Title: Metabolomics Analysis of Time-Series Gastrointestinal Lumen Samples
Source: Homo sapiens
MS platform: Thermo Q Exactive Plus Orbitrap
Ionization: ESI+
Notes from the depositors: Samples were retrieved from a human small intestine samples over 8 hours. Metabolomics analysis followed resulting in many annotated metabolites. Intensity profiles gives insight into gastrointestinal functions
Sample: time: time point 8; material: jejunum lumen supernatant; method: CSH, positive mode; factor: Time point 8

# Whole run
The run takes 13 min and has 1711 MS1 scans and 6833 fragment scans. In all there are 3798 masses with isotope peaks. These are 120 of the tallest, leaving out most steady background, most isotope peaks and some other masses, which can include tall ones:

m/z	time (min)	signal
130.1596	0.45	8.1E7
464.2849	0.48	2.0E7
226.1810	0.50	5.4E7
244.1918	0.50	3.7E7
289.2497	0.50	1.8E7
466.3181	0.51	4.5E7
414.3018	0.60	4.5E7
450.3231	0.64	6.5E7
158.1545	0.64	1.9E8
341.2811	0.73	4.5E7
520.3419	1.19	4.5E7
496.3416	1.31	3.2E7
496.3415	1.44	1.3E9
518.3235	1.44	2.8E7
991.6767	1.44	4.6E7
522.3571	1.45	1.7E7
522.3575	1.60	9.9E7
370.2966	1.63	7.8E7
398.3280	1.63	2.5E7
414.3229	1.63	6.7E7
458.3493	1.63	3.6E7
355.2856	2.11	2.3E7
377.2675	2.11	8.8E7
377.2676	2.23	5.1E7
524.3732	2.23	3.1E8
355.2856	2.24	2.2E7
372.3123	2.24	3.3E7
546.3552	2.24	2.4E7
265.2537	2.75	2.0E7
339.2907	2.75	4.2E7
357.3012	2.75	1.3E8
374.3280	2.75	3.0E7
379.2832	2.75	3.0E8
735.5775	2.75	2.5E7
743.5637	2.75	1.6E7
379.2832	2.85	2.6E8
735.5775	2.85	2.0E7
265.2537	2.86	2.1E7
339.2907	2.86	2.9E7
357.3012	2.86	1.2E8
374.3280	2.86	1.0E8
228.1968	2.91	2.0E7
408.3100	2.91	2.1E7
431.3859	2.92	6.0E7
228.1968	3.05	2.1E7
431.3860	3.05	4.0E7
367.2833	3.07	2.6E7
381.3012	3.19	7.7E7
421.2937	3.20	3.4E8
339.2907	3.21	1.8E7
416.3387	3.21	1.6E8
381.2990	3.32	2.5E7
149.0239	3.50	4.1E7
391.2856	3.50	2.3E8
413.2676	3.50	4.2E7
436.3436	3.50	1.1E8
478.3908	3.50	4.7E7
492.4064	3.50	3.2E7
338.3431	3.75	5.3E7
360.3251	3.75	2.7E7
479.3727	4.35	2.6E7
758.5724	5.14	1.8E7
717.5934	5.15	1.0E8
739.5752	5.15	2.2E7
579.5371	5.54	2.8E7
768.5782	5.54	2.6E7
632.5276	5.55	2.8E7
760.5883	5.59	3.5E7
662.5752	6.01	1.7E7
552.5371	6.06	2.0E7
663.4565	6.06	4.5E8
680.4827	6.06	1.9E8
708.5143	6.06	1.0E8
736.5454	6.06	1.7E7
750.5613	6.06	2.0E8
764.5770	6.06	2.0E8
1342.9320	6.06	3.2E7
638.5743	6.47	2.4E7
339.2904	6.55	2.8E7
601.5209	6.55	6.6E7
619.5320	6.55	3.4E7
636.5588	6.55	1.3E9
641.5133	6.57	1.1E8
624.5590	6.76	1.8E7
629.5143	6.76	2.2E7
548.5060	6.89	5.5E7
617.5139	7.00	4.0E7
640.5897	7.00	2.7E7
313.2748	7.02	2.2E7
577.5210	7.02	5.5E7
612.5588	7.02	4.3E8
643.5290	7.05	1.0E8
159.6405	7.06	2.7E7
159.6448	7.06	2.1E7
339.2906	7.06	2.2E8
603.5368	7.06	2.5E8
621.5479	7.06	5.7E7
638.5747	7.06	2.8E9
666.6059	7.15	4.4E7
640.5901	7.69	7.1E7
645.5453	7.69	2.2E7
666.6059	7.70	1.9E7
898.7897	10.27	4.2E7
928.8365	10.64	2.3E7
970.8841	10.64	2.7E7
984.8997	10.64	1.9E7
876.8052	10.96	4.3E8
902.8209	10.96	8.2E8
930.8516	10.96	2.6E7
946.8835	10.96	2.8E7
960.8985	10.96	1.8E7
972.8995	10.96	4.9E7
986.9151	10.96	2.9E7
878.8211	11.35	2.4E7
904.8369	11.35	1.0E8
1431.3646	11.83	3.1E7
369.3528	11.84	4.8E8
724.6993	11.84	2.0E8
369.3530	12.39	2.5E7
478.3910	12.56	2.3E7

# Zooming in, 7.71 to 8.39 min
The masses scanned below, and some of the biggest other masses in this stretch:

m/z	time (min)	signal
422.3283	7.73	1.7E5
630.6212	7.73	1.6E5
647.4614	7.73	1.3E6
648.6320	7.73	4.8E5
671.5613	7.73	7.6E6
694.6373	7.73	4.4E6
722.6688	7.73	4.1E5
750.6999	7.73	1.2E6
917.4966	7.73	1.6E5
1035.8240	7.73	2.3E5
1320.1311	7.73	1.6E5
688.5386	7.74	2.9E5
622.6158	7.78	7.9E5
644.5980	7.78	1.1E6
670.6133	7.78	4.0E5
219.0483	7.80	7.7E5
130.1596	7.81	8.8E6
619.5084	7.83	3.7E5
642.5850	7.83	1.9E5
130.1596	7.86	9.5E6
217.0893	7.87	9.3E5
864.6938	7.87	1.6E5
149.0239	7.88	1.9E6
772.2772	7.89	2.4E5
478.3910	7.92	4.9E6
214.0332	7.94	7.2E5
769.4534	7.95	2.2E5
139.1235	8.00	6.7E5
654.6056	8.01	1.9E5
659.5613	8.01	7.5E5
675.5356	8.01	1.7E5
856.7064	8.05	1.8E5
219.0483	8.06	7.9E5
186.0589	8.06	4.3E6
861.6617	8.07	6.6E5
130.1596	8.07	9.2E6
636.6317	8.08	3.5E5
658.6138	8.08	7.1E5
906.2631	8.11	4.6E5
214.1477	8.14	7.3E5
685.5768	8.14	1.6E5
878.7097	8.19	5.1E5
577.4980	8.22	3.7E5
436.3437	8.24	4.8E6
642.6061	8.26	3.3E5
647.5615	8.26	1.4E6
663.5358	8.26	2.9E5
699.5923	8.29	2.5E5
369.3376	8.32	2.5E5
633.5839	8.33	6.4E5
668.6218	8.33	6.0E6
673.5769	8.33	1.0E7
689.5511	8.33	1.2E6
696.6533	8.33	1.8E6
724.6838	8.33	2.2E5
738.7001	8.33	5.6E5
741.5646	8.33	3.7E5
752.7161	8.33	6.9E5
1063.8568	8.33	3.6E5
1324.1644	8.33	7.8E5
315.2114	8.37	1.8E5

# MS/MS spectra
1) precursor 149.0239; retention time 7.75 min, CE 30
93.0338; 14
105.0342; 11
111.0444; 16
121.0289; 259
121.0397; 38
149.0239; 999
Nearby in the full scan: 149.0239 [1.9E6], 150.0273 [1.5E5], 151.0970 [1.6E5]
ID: Ion formula C8H5O3+; adduct and structure open. May be an in-source fragment. Estimated probability 1.00.
Assigned peaks:
  149.0239 C8H5O3+ precursor
  121.0289 C7H5O2+ (loss of CO)
  105.0342 C7H5O+ (loss of CO2)
  93.0338 C6H5O+ (loss of C2O2)

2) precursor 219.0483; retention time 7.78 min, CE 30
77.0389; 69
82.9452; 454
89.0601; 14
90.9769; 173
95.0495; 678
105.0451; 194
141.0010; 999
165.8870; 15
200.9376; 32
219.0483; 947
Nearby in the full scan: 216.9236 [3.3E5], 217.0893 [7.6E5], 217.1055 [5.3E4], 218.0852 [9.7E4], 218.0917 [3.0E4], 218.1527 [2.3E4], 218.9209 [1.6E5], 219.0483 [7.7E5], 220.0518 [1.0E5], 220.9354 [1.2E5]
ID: Diphenylsulfone, O=S(=O)(c1ccccc1)c1ccccc1; C12H10O2S, [M+H]+. No standard was run. Estimated probability 0.91. Class: Benzene and substituted derivatives.
Ranked candidates for C12H10O2S [M+H]+:
  Diphenylsulfone, O=S(=O)(c1ccccc1)c1ccccc1, p=0.91
  not listed, p=0.09
Assigned peaks:
  219.0483 C12H11O2S+ precursor
  141.0010 C6H5O2S+ (loss of C6H6)
  95.0495 C6H7O+
  77.0389 C6H5+ phenyl

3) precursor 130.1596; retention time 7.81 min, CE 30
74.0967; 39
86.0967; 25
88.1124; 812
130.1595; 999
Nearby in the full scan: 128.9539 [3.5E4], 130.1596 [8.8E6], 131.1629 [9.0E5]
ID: Ion formula C8H20N+; adduct and structure open. Estimated probability 1.00. Class: Organonitrogen compounds.
Assigned peaks:
  130.1595 C8H20N+ precursor
  88.1124 C5H14N+ (loss of C3H6)
  74.0967 C4H12N+ (loss of C4H8)

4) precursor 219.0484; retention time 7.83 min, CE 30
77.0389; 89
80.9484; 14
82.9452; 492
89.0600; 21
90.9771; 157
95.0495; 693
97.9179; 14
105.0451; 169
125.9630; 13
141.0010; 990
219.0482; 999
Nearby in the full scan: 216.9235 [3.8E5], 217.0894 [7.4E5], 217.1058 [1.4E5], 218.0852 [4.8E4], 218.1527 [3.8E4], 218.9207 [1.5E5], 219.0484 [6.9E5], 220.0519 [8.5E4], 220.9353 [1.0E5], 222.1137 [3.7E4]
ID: Diphenylsulfone, O=S(=O)(c1ccccc1)c1ccccc1; C12H10O2S, [M+H]+. No standard was run. Estimated probability 0.91. Class: Benzene and substituted derivatives.
Ranked candidates for C12H10O2S [M+H]+:
  Diphenylsulfone, O=S(=O)(c1ccccc1)c1ccccc1, p=0.91
  not listed, p=0.09
Assigned peaks:
  219.0482 C12H11O2S+ precursor
  141.0010 C6H5O2S+ (loss of C6H6)
  95.0495 C6H7O+
  77.0389 C6H5+ phenyl

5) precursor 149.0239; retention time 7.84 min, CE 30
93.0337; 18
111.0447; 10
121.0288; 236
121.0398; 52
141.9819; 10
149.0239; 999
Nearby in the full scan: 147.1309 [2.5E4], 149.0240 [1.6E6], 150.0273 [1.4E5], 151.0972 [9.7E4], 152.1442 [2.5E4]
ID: Ion formula C8H5O3+; adduct and structure open. May be an in-source fragment. Estimated probability 1.00.
Assigned peaks:
  149.0239 C8H5O3+ precursor
  121.0288 C7H5O2+ (loss of CO)
  93.0337 C6H5O+ (loss of C2O2)

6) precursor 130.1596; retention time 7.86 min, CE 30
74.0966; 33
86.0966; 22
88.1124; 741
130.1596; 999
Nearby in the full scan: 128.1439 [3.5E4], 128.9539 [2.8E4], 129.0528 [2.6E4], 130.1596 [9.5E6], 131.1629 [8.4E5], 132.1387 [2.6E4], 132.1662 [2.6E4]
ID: Ion formula C8H20N+; adduct and structure open. Estimated probability 1.00. Class: Organonitrogen compounds.
Assigned peaks:
  130.1596 C8H20N+ precursor
  88.1124 C5H14N+ (loss of C3H6)
  74.0966 C4H12N+ (loss of C4H8)

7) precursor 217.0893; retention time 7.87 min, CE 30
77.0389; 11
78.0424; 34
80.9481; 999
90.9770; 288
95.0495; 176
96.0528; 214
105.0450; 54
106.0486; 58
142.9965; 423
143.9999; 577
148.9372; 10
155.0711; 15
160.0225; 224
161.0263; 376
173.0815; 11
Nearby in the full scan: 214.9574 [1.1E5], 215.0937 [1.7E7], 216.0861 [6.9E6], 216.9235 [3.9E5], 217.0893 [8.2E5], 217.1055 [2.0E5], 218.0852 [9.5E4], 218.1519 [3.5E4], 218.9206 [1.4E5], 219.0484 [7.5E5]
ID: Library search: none. Formula: undetermined. Mass differences fit C4H8 to 161.0263. By mass alone: 95.0495 C6H7O+.

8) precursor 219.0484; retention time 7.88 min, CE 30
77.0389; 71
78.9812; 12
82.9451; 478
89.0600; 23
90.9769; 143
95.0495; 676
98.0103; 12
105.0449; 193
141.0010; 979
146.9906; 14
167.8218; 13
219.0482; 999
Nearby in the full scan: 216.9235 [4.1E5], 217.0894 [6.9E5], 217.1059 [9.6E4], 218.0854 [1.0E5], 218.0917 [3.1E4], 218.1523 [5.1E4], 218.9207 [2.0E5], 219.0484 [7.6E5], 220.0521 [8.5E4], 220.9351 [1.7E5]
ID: Likely Diphenylsulfone, O=S(=O)(c1ccccc1)c1ccccc1 (C12H10O2S, [M+H]+). Estimated probability 0.86. Class: Benzene and substituted derivatives.
Ranked candidates for C12H10O2S [M+H]+:
  Diphenylsulfone, O=S(=O)(c1ccccc1)c1ccccc1, p=0.86
  not listed, p=0.14
Assigned peaks:
  219.0482 C12H11O2S+ precursor
  141.0010 C6H5O2S+ (loss of C6H6)
  95.0495 C6H7O+
  77.0389 C6H5+ phenyl

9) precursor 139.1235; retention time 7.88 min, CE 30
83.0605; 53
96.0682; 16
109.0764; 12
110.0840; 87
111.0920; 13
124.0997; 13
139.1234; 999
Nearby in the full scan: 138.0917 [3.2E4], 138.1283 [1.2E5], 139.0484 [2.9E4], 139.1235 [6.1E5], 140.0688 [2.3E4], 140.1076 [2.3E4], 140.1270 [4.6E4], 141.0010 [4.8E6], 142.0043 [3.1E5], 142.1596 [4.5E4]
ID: Ion formula C8H15N2+; adduct and structure open. Estimated probability 1.00.
Ranked candidates:
  C4mim, CCCCn1cc[n+](C)c1 as [M]+, p=0.20
  5-butan-2-yl-2-methyl-1H-imidazole, CCC(C)c1cnc(C)[nH]1 as [M+H]+, p=0.09
  5-butan-2-yl-1-methylimidazole, CCC(C)c1cncn1C as [M+H]+, p=0.05
  not listed, p=0.66
Assigned peaks:
  139.1234 C8H15N2+ precursor
  111.0920 C6H11N2+ (loss of C2H4)
  109.0764 C6H9N2+ (loss of C2H6)
  83.0605 C4H7N2+ (loss of C4H8)

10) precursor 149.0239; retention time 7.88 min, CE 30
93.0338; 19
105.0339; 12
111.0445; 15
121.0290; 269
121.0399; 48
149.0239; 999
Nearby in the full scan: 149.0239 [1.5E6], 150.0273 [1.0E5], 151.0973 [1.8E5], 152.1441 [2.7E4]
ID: Ion formula C8H5O3+; adduct and structure open. May be an in-source fragment. Estimated probability 1.00.
Assigned peaks:
  149.0239 C8H5O3+ precursor
  121.0290 C7H5O2+ (loss of CO)
  105.0339 C7H5O+ (loss of CO2)
  93.0338 C6H5O+ (loss of C2O2)

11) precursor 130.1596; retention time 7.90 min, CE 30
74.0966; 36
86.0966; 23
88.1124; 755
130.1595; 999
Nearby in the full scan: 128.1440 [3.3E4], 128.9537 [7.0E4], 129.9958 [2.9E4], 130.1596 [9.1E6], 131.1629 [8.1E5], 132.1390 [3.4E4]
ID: Ion formula C8H20N+; adduct and structure open. Estimated probability 1.00. Class: Organonitrogen compounds.
Assigned peaks:
  130.1595 C8H20N+ precursor
  88.1124 C5H14N+ (loss of C3H6)
  74.0966 C4H12N+ (loss of C4H8)

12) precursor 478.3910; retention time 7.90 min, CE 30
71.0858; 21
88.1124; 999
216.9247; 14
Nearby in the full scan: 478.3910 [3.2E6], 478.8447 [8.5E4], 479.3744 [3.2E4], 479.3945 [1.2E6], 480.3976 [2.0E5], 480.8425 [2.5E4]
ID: Ion formula C29H52NO4+; adduct and structure open. Estimated probability 0.92. Class: Steroids and steroid derivatives.
Assigned peaks:
  88.1124 C5H14N+

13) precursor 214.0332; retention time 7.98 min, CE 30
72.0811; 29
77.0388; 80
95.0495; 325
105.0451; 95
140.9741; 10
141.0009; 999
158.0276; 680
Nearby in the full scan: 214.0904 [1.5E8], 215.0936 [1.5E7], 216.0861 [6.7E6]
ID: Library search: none. Formula: undetermined. The spectrum may be mixed.

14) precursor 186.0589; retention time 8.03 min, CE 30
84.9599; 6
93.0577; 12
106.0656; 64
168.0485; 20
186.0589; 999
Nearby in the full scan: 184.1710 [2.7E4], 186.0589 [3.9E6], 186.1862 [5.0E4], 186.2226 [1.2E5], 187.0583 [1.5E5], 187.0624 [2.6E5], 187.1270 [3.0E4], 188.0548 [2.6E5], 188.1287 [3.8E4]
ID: Tentative composition C8H12NO2S+. The call may need more than this one scan. Estimated probability 0.84.
Assigned peaks:
  186.0589 C8H12NO2S+ precursor
  168.0485 C8H10NOS+ (loss of H2O)
  106.0656 C7H8N+ (loss of CH4O2S)
  93.0577 C6H7N+•

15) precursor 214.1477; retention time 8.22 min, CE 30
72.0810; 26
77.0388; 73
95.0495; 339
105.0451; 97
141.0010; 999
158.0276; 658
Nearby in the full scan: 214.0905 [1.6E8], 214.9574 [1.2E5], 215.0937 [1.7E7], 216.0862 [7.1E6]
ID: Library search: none. Formula: undetermined. The spectrum may be mixed.

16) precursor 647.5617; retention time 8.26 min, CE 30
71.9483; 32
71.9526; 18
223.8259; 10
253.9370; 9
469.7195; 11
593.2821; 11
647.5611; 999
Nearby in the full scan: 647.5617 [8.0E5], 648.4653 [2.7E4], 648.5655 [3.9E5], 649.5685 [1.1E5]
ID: Likely inorganic or metal-containing ion. Estimated probability 0.65.

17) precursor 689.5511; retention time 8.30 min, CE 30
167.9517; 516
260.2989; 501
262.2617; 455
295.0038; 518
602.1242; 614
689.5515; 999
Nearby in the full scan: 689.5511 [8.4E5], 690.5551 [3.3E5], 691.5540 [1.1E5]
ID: Ion formula C41H78KO5+; adduct and structure open. This ion alone may not settle the call. Some main peaks are unassigned, so the spectrum may be mixed.

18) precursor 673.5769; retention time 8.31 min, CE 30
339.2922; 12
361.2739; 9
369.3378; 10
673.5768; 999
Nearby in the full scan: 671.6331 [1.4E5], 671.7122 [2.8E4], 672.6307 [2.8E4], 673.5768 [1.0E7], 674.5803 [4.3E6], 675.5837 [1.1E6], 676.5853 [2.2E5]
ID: Appears at about the same time as scan 17, and together they fit one molecule, C41H78O5, as [M+K]+ there and [M+Na]+ here. The ion is then C41H78NaO5+.

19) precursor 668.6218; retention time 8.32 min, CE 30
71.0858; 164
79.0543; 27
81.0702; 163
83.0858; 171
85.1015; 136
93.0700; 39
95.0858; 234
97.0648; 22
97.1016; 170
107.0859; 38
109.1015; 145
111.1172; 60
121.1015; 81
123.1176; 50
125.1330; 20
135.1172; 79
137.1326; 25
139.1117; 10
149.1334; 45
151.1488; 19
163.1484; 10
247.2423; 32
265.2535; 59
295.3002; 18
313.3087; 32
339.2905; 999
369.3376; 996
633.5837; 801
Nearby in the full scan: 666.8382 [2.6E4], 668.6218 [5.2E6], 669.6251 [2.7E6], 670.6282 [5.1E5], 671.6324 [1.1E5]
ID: Comes out with scan 17, and the two masses fit one molecule, C41H78O5, as [M+K]+ there and [M+NH4]+ here. Fragments are those of a diacylglycerol. Mass fits DG 18:1_20:0, C41H78O5, as [M+NH4]+. Double-bond positions are not determined.
Assigned peaks:
  633.5837 C41H77O4+ (loss of H2O + NH3)
  369.3376 C23H45O3+
  339.2905 C21H39O3+
  265.2535 C18H33O+
  149.1334 C11H17+
  135.1172 C10H15+
  123.1176 C9H15+
  121.1015 C9H13+
  111.1172 C8H15+
  109.1015 C8H13+
  97.1016 C7H13+
  95.0858 C7H11+
  85.1015 C6H13+
  83.0858 C6H11+
  81.0702 C6H9+
  71.0858 C5H11+

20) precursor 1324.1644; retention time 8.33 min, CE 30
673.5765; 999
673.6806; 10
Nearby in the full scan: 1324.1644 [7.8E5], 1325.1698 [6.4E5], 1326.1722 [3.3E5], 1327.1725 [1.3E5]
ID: Appears at about the same time as scan 19, and the two masses fit one molecule, C41H78O5, as [M+NH4]+ there and [2M+Na]+ here. So this ion is probably C82H156NaO10+.

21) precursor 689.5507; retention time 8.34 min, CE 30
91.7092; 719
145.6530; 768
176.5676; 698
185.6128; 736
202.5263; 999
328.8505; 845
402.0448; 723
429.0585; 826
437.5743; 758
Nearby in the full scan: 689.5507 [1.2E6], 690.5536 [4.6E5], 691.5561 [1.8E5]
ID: Appears at about the same time as scan 19, and the two masses fit one molecule, C41H78O5, as [M+NH4]+ there and [M+K]+ here. So this ion is probably C41H78KO5+.

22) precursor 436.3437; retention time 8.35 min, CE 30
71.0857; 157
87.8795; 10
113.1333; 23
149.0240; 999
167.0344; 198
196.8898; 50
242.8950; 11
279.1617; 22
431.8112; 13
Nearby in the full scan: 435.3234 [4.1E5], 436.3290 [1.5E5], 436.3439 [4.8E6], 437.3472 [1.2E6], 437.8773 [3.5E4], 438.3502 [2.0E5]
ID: Likely formula C26H42O4 ([M+NH4]+, ion C26H46NO4+). Estimated probability 0.93. Class: Benzene and substituted derivatives.
Ranked candidates for C26H42O4 [M+NH4]+:
  Dinonyl phthalate, CCCCCCCCCOC(=O)c1ccccc1C(=O)OCCCCCCCCC, p=0.11
  Octyl decyl phthalate, CCCCCCCCCCOC(=O)c1ccccc1C(=O)OCCCCCCCC, p=0.05
  1-O-heptyl 2-O-undecyl benzene-1,2-dicarboxylate, CCCCCCCCCCCOC(=O)c1ccccc1C(=O)OCCCCCCC, p=0.04
  bis(2-ethylheptyl) benzene-1,2-dicarboxylate, CCCCCC(CC)COC(=O)c1ccccc1C(=O)OCC(CC)CCCCC, p=0.03
  not listed, p=0.77
Assigned peaks:
  167.0344 C8H7O4+
  149.0240 C8H5O3+
  71.0857 C5H11+

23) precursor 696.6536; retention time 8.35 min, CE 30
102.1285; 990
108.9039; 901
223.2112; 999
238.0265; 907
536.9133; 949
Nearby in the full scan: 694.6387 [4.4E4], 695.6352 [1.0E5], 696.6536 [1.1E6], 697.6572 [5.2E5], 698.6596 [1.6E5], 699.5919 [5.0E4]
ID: Tentative composition C43H86NO5+. Some main peaks are unassigned, so the spectrum may be mixed.

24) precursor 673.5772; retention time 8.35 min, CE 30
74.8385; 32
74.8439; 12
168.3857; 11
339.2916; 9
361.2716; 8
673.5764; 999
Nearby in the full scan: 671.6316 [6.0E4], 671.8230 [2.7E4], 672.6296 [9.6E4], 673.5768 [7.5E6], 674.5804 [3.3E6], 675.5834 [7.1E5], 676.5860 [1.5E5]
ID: Appears at about the same time as scan 19, and the two masses fit one molecule, C41H78O5, as [M+NH4]+ there and [M+Na]+ here. That would make the ion C41H78NaO5+.

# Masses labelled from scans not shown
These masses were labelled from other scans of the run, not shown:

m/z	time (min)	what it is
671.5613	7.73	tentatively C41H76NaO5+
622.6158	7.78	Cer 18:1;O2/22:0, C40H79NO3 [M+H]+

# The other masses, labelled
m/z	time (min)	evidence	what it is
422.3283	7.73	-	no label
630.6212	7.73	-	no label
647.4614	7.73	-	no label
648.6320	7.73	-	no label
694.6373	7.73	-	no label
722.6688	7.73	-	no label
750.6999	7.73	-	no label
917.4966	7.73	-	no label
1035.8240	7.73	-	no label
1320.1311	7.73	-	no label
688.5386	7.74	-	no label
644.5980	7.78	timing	probably [M+Na]+ of the molecule that gives 622.6158 (Cer 18:1;O2/22:0)
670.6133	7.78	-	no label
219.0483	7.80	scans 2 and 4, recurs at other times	Diphenylsulfone, C12H10O2S [M+H]+, usually a lab contaminant (perhaps background, or a peak's tail)
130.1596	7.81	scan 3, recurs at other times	C8H20N+ (perhaps background, or a peak's tail)
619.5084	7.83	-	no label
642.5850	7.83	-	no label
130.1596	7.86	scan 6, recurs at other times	C8H20N+ (perhaps background, or a peak's tail)
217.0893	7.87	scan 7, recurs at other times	no label (perhaps background, or a peak's tail)
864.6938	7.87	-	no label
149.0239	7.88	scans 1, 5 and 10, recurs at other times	C8H5O3+ (perhaps background, or a peak's tail)
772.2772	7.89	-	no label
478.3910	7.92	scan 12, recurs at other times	C29H52NO4+ (perhaps background, or a peak's tail)
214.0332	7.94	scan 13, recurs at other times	no label (perhaps background, or a peak's tail)
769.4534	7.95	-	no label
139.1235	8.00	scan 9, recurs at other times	C8H15N2+ (perhaps background, or a peak's tail)
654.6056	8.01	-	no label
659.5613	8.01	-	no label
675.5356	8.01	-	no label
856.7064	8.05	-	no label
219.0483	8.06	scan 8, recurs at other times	likely Diphenylsulfone, C12H10O2S [M+H]+, usually a lab contaminant (perhaps background, or a peak's tail)
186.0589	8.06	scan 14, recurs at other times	tentatively C8H12NO2S+ (perhaps background, or a peak's tail)
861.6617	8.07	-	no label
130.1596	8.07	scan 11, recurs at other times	C8H20N+ (perhaps background, or a peak's tail)
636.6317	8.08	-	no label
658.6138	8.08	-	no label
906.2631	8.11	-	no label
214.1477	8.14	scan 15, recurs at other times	no label (perhaps background, or a peak's tail)
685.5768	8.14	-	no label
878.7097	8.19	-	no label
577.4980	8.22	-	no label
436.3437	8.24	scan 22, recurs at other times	probably C26H42O4 [M+NH4]+ (perhaps background, or a peak's tail)
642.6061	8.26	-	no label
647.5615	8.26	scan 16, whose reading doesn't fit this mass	no label
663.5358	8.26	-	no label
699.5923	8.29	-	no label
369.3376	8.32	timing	probably an in-source fragment of the molecule that gives 668.6218 (DG 18:1_20:0)
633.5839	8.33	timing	probably [M+H-H2O]+ of the molecule that gives 668.6218 (DG 18:1_20:0)
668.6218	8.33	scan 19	DG 18:1_20:0, C41H78O5 [M+NH4]+
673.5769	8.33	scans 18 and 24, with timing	probably [M+Na]+ of the molecule that gives 668.6218 (DG 18:1_20:0)
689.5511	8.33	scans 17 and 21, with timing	probably [M+K]+ of the molecule that gives 668.6218 (DG 18:1_20:0)
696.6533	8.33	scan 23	tentatively C43H86NO5+ (the spectrum may be mixed)
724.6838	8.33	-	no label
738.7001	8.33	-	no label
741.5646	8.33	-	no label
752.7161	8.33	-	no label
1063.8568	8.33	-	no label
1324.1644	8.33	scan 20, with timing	probably [2M+Na]+ of the molecule that gives 668.6218 (DG 18:1_20:0)
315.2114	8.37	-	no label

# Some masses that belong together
- At 7.78 min, 2 masses probably come from one molecule, Cer 18:1;O2/22:0 (C40H79NO3): 622.6158 [M+H]+ and 644.5980 [M+Na]+.
- At 8.33 min, 6 masses probably come from one molecule, DG 18:1_20:0 (C41H78O5): 668.6218 [M+NH4]+, 673.5769 [M+Na]+, 689.5511 [M+K]+, 633.5839 [M+H-H2O]+, 1324.1644 [2M+Na]+ and 369.3376 fragment.